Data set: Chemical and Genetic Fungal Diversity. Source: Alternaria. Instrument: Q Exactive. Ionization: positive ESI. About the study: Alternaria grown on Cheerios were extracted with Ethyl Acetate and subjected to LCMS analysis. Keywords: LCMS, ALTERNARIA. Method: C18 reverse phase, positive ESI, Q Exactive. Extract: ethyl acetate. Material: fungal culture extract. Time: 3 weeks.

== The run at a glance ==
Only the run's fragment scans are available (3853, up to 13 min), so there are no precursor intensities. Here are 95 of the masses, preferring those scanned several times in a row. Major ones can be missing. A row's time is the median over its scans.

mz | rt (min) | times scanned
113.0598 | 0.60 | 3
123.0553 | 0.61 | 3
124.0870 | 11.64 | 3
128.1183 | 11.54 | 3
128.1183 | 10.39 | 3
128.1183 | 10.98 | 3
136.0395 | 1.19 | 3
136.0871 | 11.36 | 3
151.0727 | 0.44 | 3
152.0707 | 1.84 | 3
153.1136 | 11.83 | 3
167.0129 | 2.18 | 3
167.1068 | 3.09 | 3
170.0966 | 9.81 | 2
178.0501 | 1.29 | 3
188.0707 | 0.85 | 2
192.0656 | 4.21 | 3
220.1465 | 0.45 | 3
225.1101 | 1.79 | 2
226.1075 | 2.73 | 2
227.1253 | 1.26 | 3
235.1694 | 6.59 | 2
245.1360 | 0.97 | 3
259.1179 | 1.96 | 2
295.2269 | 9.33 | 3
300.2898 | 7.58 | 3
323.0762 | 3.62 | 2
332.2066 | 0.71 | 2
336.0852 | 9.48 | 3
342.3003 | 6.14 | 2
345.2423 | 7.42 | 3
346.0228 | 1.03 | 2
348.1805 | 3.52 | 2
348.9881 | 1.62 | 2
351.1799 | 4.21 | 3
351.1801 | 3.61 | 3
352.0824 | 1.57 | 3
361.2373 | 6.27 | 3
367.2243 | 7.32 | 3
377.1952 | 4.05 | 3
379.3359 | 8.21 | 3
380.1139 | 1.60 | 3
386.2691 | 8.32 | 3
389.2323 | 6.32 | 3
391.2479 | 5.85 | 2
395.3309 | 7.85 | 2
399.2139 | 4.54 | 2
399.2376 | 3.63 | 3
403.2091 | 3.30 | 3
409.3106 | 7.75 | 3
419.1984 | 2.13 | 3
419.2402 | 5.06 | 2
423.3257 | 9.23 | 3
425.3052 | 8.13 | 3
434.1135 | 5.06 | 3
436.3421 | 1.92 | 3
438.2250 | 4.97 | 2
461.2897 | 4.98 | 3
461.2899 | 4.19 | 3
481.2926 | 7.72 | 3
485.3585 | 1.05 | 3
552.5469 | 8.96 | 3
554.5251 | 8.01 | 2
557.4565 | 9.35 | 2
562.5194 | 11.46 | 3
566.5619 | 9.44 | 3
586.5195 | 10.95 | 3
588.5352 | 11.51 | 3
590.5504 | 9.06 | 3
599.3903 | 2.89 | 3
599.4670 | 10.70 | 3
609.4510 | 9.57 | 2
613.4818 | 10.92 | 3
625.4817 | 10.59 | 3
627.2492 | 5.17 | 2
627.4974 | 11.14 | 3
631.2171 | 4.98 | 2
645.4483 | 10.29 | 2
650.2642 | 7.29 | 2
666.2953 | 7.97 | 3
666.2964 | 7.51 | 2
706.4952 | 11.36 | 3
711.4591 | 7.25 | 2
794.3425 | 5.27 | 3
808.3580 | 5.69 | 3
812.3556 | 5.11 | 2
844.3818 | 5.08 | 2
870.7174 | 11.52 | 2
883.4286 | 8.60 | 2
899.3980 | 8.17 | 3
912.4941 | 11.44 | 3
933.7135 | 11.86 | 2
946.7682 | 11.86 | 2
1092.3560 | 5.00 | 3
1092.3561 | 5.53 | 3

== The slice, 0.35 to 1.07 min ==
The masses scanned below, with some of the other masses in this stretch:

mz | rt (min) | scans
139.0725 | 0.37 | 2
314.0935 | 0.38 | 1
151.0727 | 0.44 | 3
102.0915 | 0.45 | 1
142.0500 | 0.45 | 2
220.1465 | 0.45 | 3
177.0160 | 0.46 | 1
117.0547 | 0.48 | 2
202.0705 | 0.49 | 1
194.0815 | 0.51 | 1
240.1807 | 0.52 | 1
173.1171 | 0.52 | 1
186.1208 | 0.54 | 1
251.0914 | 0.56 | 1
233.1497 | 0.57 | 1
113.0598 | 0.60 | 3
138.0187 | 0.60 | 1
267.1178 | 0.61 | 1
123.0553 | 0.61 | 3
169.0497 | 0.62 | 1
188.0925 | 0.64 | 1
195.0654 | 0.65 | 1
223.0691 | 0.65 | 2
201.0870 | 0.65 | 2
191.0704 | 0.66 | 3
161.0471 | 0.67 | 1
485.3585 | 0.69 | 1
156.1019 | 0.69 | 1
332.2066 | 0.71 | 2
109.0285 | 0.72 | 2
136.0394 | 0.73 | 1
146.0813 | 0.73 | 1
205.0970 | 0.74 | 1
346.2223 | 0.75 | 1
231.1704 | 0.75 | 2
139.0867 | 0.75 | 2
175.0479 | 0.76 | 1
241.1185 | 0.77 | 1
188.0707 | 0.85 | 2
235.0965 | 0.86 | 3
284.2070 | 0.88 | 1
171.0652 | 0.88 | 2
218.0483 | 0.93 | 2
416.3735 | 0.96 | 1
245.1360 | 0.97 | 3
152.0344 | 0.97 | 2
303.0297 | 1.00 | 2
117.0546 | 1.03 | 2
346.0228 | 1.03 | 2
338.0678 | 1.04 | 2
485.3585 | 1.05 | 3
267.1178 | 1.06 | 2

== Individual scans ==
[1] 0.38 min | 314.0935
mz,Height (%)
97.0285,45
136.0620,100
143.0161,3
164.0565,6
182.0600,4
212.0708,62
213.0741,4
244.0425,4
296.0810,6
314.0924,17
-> Tentatively 5'-Deoxy-5'-(methylsulfinyl)adenosine, C[S+]([O-])CC1OC(n2cnc3c(N)ncnc32)C(O)C1O (C11H15N5O4S, [M+H]+). Class: 5'-deoxyribonucleosides.
Ranked candidates for C11H15N5O4S [M+H]+:
- 5'-Deoxy-5'-(methylsulfinyl)adenosine, C[S+]([O-])CC1OC(n2cnc3c(N)ncnc32)C(O)C1O, p=68%
- something else, p=32%
Peak assignments:
- m/z 314.0924 precursor
- m/z 296.0810 C11H14N5O3S+ (H2O lost)
- m/z 164.0565 C6H6N5O+ (C5H10O3S lost)
- m/z 136.0620 C5H6N5+ (C6H10O4S lost)
- m/z 97.0285 C5H5O2+

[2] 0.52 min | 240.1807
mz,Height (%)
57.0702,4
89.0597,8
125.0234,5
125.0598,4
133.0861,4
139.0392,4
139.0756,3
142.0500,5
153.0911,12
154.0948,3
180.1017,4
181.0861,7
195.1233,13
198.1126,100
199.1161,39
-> Best ion formula, uncertain: C10H26NO5+. A better scan would help confirm this. Much of the strong signal is not assigned to this ion.

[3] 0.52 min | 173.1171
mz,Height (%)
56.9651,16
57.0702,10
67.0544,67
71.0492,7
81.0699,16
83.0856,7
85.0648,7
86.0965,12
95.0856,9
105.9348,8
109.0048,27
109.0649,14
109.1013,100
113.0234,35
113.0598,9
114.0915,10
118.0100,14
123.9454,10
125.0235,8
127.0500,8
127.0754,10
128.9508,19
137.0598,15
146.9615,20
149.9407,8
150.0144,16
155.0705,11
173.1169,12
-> Neutral losses: C2H6O to 127.0754, CH2O2 + H2O to 109.1013. Fragments with one fitting formula: 127.0754 C7H11O2+, 114.0915 C6H12NO+, 113.0598 C6H9O2+, 109.1013 C8H13+, 95.0856 C7H11+, 85.0648 C5H9O+, 83.0856 C6H11+, 81.0699 C6H9+, 71.0492 C4H7O+, 67.0544 C5H7+, 57.0702 C4H9+.

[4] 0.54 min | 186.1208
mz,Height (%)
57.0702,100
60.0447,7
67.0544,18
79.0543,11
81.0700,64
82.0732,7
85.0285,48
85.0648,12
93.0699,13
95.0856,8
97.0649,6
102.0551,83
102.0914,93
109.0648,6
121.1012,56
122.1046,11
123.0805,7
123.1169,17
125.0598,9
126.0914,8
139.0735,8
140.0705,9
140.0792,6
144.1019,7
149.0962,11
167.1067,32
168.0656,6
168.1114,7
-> Best ion formula, uncertain: C10H17O3+. What was isolated is the M+1 isotope of that ion.

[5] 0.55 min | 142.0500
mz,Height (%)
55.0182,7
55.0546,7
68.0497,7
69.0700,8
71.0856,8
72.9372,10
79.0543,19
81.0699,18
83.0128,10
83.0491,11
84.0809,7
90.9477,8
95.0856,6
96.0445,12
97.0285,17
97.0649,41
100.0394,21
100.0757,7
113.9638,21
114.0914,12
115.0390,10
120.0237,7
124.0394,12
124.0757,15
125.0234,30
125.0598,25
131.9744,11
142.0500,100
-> The ion is C6H8NO3+. A better scan would help confirm this.

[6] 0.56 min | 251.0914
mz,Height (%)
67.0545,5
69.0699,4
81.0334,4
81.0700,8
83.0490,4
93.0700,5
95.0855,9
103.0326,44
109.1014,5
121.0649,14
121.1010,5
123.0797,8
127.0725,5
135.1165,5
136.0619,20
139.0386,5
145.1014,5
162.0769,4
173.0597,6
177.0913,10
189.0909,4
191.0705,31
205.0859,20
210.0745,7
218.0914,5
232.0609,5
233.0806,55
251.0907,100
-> Best ion formula, uncertain: C13H15O5+.
Ranked candidates for C13H14O5 [M+H]+:
- Citrinin, CC1=C2C(=COC(C)C2C)C(=O)C(C(=O)O)=C1O, p=22%
- CC1=C2C(=COC(C)C2C)C(=O)C(=C(O)O)C1=O, p=4%
- something else, p=74%
Peak assignments:
- m/z 251.0907 precursor
- m/z 233.0806 C13H13O4+ (H2O lost)
- m/z 205.0859 C12H13O3+ (CH2O2 lost)
- m/z 191.0705 C11H11O3+ (C2H4O2 lost)
- m/z 189.0909 C12H13O2+ (CH2O3 lost)
- m/z 177.0913 C11H13O2+ (C2H2O3 lost)
- m/z 173.0597 C11H9O2+ (C2H6O3 lost)
- m/z 145.1014 C11H13+ (C2H2O5 lost)
- m/z 139.0386 C7H7O3+ (C6H8O2 lost)
- m/z 135.1165 C10H15+ (C3O5 lost)
- m/z 123.0797 C8H11O+ (C5H4O4 lost)
- m/z 121.0649 C8H9O+ (C5H6O4 lost)
- m/z 95.0855 C7H11+ (C6H4O5 lost)
- m/z 93.0700 C7H9+ (C6H6O5 lost)
- m/z 83.0490 C5H7O+ (C8H8O4 lost)
- m/z 81.0700 C6H9+ (C7H6O5 lost)
- m/z 81.0334 C5H5O+ (C8H10O4 lost)
- m/z 69.0699 C5H9+ (C8H6O5 lost)
- m/z 67.0545 C5H7+ (C8H8O5 lost)

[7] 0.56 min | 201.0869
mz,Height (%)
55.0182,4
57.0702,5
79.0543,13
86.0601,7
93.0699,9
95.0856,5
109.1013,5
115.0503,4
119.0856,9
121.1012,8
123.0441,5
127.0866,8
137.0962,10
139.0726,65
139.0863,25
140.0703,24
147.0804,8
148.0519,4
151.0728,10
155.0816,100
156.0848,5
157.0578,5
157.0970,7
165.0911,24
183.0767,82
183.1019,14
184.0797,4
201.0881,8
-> Likely formula C8H12N2O4 ([M+H]+, ion C8H13N2O4+).
Peak assignments:
- m/z 201.0881 precursor
- m/z 183.0767 C8H11N2O3+ (H2O lost)
- m/z 157.0970 C7H13N2O2+ (CO2 lost)
- m/z 155.0816 C7H11N2O2+ (CH2O2 lost)
- m/z 140.0703 C7H10NO2+ (CH3NO2 lost)
- m/z 139.0863 C7H11N2O+ (CH2O3 lost)
- m/z 127.0866 C6H11N2O+ (C2H2O3 lost)
- m/z 123.0441 C7H7O2+ (CH6N2O2 lost)
- m/z 95.0856 C7H11+ (CH2N2O4 lost)
- m/z 93.0699 C7H9+ (CH4N2O4 lost)
- m/z 86.0601 C4H8NO+ (C4H5NO3 lost)
- m/z 79.0543 C6H7+ (C2H6N2O4 lost)
- m/z 57.0702 C4H9+ (C4H4N2O4 lost)
- m/z 55.0182 C3H3O+ (C5H10N2O3 lost)

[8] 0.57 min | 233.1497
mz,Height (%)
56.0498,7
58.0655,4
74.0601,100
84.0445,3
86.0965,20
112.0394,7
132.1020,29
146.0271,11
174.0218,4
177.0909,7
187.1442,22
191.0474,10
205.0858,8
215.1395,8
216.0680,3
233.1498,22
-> Likely formula C10H20N2O4 ([M+H]+, ion C10H21N2O4+).
Peak assignments:
- m/z 233.1498 precursor
- m/z 215.1395 C10H19N2O3+ (H2O lost)
- m/z 187.1442 C9H19N2O2+ (CH2O2 lost)
- m/z 132.1020 C6H14NO2+ (C4H7NO2 lost)
- m/z 112.0394 C5H6NO2+
- m/z 86.0965 C5H12N+ (C5H9NO4 lost)
- m/z 74.0601 C3H8NO+ (C7H13NO3 lost)
- m/z 56.0498 C3H6N+ (C7H15NO4 lost)

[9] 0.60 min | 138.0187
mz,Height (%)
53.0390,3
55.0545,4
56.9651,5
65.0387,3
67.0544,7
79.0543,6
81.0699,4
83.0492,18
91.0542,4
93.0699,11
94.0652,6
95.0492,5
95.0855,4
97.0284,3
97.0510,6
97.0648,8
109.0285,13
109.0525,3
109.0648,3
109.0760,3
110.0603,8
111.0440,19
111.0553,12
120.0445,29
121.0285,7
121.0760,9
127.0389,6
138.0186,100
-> Best ion formula, uncertain: C6H4NO3+. Possibly formed in the source.

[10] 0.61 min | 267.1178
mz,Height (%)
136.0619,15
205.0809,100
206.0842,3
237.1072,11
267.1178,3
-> Likely formula C8H16N6O3 ([M+Na]+, ion C8H16N6NaO3+).
Ranked candidates for C8H16N6O3 [M+Na]+:
- COCN(COC)c1nc(N)nc(NCO)n1, p=47%
- COCNc1nc(NCO)nc(NCOC)n1, p=10%
- COCNc1nc(N)nc(N(CO)COC)n1, p=5%
- something else, p=38%
Peak assignments:
- m/z 267.1178 precursor
- m/z 237.1072 C7H14N6NaO2+ (CH2O lost)
- m/z 205.0809 C6H10N6NaO+ (C2H6O2 lost)
- m/z 136.0619 C5H6N5+

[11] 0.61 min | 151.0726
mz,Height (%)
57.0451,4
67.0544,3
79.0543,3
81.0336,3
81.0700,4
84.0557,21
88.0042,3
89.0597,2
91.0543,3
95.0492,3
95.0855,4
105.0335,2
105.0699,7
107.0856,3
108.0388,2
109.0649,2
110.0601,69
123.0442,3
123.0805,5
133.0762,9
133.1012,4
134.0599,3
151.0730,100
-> Fragments with one fitting formula: 110.0601 C6H8NO+, 95.0855 C7H11+, 84.0557 C3H6N3+, 81.0700 C6H9+, 57.0451 C2H5N2+.

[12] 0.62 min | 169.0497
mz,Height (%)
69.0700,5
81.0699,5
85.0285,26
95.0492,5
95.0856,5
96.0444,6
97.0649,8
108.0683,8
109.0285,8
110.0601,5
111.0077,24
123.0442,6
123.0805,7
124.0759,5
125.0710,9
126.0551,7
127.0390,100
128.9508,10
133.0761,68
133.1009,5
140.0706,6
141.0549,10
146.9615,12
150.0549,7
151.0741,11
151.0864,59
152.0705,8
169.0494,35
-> Likely formula C8H8O4 ([M+H]+, ion C8H9O4+).
Peak assignments:
- m/z 169.0494 precursor
- m/z 141.0549 C7H9O3+ (CO lost)
- m/z 127.0390 C6H7O3+ (C2H2O lost)
- m/z 123.0442 C7H7O2+ (CH2O2 lost)
- m/z 111.0077 C5H3O3+ (C3H6O lost)
- m/z 109.0285 C6H5O2+ (C2H4O2 lost)
- m/z 97.0649 C6H9O+ (C2O3 lost)
- m/z 95.0492 C6H7O+ (C2H2O3 lost)
- m/z 85.0285 C4H5O2+ (C4H4O2 lost)
- m/z 81.0699 C6H9+ (C2O4 lost)
- m/z 69.0700 C5H9+ (C3O4 lost)

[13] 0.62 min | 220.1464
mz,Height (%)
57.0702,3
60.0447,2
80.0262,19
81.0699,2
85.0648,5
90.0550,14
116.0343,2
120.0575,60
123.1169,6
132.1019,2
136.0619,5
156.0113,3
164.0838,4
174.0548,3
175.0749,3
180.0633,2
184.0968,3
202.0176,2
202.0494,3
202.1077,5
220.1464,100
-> Likely formula C11H22ClNO ([M+H]+, ion C11H23ClNO+).
Ranked candidates for C11H22ClNO [M+H]+:
- CC1(C)CC(O)CC(C)(C)N1CCCl (in silico), p=18%
- something else, p=82%
Peak assignments:
- m/z 220.1464 precursor
- m/z 164.0838 C7H15ClNO+ (C4H8 lost)
- m/z 123.1169 C9H15+
- m/z 120.0575 C5H11ClN+ (C6H12O lost)
- m/z 85.0648 C5H9O+ (C6H14ClN lost)
- m/z 80.0262 C2H7ClN+ (C9H16O lost)
- m/z 57.0702 C4H9+ (C7H14ClNO lost)

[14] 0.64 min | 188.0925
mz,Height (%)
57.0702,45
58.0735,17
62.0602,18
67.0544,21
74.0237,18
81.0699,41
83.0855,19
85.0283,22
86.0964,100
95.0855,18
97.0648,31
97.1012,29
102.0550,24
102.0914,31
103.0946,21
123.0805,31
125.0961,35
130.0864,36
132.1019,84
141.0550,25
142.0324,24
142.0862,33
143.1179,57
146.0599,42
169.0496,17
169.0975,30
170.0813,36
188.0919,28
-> Likely formula C8H13NO4 ([M+H]+, ion C8H14NO4+).
Peak assignments:
- m/z 188.0919 precursor
- m/z 170.0813 C8H12NO3+ (H2O lost)
- m/z 142.0862 C7H12NO2+ (CH2O2 lost)
- m/z 141.0550 C7H9O3+ (CH5NO lost)
- m/z 132.1019 C6H14NO2+ (C2O2 lost)
- m/z 130.0864 C6H12NO2+ (C2H2O2 lost)
- m/z 102.0914 C5H12NO+ (C3H2O3 lost)
- m/z 102.0550 C4H8NO2+ (C4H6O2 lost)
- m/z 97.1012 C7H13+ (CHNO4 lost)
- m/z 97.0648 C6H9O+ (C2H5NO3 lost)
- m/z 95.0855 C7H11+ (CH3NO4 lost)
- m/z 86.0964 C5H12N+ (C3H2O4 lost)
- m/z 85.0283 C4H5O2+ (C4H9NO2 lost)
- m/z 83.0855 C6H11+ (C2H3NO4 lost)
- m/z 81.0699 C6H9+ (C2H5NO4 lost)
- m/z 74.0237 C2H4NO2+ (C6H10O2 lost)
- m/z 67.0544 C5H7+ (C3H7NO4 lost)
- m/z 62.0602 C2H8NO+ (C6H6O3 lost)
- m/z 57.0702 C4H9+ (C4H5NO4 lost)

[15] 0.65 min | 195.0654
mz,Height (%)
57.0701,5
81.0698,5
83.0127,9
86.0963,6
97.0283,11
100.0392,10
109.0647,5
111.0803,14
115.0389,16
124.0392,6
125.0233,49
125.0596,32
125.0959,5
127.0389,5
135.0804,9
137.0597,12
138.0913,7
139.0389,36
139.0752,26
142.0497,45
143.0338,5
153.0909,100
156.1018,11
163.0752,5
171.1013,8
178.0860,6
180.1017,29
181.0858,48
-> Likely formula C10H10O4 ([M+H]+, ion C10H11O4+). Much of the strong signal is not assigned to this ion.

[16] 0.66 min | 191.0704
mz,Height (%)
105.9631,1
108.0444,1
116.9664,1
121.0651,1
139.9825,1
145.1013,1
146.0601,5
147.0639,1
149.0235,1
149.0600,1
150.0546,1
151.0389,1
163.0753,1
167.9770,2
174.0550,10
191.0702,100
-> Best ion formula, uncertain: C11H11O3+. Possibly formed in the source.

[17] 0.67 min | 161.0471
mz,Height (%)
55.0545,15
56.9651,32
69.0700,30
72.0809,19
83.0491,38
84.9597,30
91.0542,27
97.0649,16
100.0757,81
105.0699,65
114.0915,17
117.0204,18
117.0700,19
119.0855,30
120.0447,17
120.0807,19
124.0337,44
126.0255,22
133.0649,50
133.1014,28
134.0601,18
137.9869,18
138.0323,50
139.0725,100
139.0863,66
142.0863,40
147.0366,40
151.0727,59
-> Fragments with one fitting formula: 100.0757 C5H10NO+, 97.0649 C6H9O+, 91.0542 C7H7+, 83.0491 C5H7O+, 72.0809 C4H10N+, 69.0700 C5H9+, 55.0545 C4H7+. Possible markers: 91.0542 (benzyl or tropylium).

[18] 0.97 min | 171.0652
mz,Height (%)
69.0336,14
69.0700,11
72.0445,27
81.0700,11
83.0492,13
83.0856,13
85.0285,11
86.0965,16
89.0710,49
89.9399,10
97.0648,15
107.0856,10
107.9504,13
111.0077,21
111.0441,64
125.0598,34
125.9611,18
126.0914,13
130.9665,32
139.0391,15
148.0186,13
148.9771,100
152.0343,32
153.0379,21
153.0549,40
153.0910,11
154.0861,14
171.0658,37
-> Neutral losses: H2O to 153.0549, CH4O to 139.0391, CH2O2 to 125.0598, C2H4O2 to 111.0441. Fragments with one fitting formula: 153.0549 C8H9O3+, 139.0391 C7H7O3+, 125.0598 C7H9O2+, 111.0441 C6H7O2+, 111.0077 C5H3O3+, 97.0648 C6H9O+, 89.0710 C3H9N2O+, 85.0285 C4H5O2+, 83.0856 C6H11+, 83.0492 C5H7O+, 81.0700 C6H9+, 69.0700 C5H9+, 69.0336 C4H5O+.

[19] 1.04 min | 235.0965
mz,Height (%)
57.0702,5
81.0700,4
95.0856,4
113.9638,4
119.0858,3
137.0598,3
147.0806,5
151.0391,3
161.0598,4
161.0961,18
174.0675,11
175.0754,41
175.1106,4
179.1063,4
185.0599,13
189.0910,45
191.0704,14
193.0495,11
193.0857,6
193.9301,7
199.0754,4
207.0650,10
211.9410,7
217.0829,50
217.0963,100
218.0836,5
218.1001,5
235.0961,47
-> Likely formula C13H14O4 ([M+H]+, ion C13H15O4+).
Peak assignments:
- m/z 235.0961 precursor
- m/z 207.0650 C11H11O4+ (C2H4 lost)
- m/z 199.0754 C13H11O2+ (2 H2O lost)
- m/z 193.0857 C11H13O3+ (C2H2O lost)
- m/z 193.0495 C10H9O4+ (C3H6 lost)
- m/z 191.0704 C11H11O3+ (C2H4O lost)
- m/z 189.0910 C12H13O2+ (CH2O2 lost)
- m/z 185.0599 C12H9O2+
- m/z 179.1063 C11H15O2+ (C2O2 lost)
- m/z 175.0754 C11H11O2+ (C2H4O2 lost)
- m/z 174.0675 C11H10O2+•
- m/z 161.0961 C11H13O+ (C2H2O3 lost)
- m/z 147.0806 C10H11O+ (C3H4O3 lost)
- m/z 95.0856 C7H11+ (C6H4O4 lost)
- m/z 57.0702 C4H9+ (C9H6O4 lost)

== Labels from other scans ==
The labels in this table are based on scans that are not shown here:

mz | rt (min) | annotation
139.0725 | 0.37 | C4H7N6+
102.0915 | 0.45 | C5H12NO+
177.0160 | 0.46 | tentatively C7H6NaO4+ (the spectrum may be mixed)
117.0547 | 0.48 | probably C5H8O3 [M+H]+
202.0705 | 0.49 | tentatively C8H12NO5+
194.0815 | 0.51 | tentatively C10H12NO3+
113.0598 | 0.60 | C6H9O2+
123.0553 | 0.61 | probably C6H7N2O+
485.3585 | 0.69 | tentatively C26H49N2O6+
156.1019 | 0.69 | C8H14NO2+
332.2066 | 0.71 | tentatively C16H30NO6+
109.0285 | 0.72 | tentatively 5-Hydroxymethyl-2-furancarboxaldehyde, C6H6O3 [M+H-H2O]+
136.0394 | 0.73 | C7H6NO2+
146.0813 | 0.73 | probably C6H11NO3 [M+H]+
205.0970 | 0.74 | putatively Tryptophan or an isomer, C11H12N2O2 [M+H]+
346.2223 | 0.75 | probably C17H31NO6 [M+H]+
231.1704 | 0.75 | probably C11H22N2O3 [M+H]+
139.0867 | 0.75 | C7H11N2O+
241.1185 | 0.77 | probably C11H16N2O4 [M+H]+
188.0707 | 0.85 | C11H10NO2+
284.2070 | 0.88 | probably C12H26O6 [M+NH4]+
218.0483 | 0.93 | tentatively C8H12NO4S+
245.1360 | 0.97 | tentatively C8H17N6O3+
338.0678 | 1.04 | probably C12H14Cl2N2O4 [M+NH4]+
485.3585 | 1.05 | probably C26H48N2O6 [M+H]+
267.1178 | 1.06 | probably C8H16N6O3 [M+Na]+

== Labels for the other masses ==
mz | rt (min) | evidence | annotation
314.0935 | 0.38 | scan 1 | tentatively 5'-Deoxy-5'-(methylsulfinyl)adenosine, C11H15N5O4S [M+H]+
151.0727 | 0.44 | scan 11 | unknown
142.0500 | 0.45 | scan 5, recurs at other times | probably C6H8NO3+ (perhaps background, or a peak's tail)
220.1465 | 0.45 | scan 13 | probably C11H22ClNO [M+H]+
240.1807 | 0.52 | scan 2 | tentatively C10H26NO5+ (the spectrum may be mixed)
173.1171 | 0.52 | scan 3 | unknown
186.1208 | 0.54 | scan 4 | perhaps an isotope peak of C10H17O3+
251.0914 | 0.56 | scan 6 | tentatively C13H15O5+
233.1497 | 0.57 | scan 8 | probably C10H20N2O4 [M+H]+
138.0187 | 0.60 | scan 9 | tentatively C6H4NO3+
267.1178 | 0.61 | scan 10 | probably C8H16N6O3 [M+Na]+
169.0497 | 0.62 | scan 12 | probably C8H8O4 [M+H]+
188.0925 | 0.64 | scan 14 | probably C8H13NO4 [M+H]+
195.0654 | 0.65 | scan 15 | probably C10H10O4 [M+H]+ (the spectrum may be mixed)
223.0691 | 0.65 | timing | probably [M+Na]+ of the molecule that gives 201.0870 (C8H12N2O4)
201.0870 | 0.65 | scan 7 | probably C8H12N2O4 [M+H]+
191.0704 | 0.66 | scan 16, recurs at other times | tentatively C11H11O3+ (perhaps background, or a peak's tail)
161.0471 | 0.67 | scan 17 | unknown
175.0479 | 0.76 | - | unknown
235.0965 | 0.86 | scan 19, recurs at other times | probably C13H14O4 [M+H]+ (perhaps background, or a peak's tail)
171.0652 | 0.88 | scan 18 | unknown
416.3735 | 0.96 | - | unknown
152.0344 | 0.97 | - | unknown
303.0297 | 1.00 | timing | probably [M+H-H2O]+ of the molecule that gives 338.0678 (C12H14Cl2N2O4)
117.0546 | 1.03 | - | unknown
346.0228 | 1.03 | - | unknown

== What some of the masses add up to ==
- At 0.65 min, 2 masses probably come from one molecule, C8H12N2O4: 201.0870 [M+H]+ and 223.0691 [M+Na]+.
- At 1.04 min, 2 masses probably come from one molecule, C12H14Cl2N2O4: 338.0678 [M+NH4]+ and 303.0297 [M+H-H2O]+.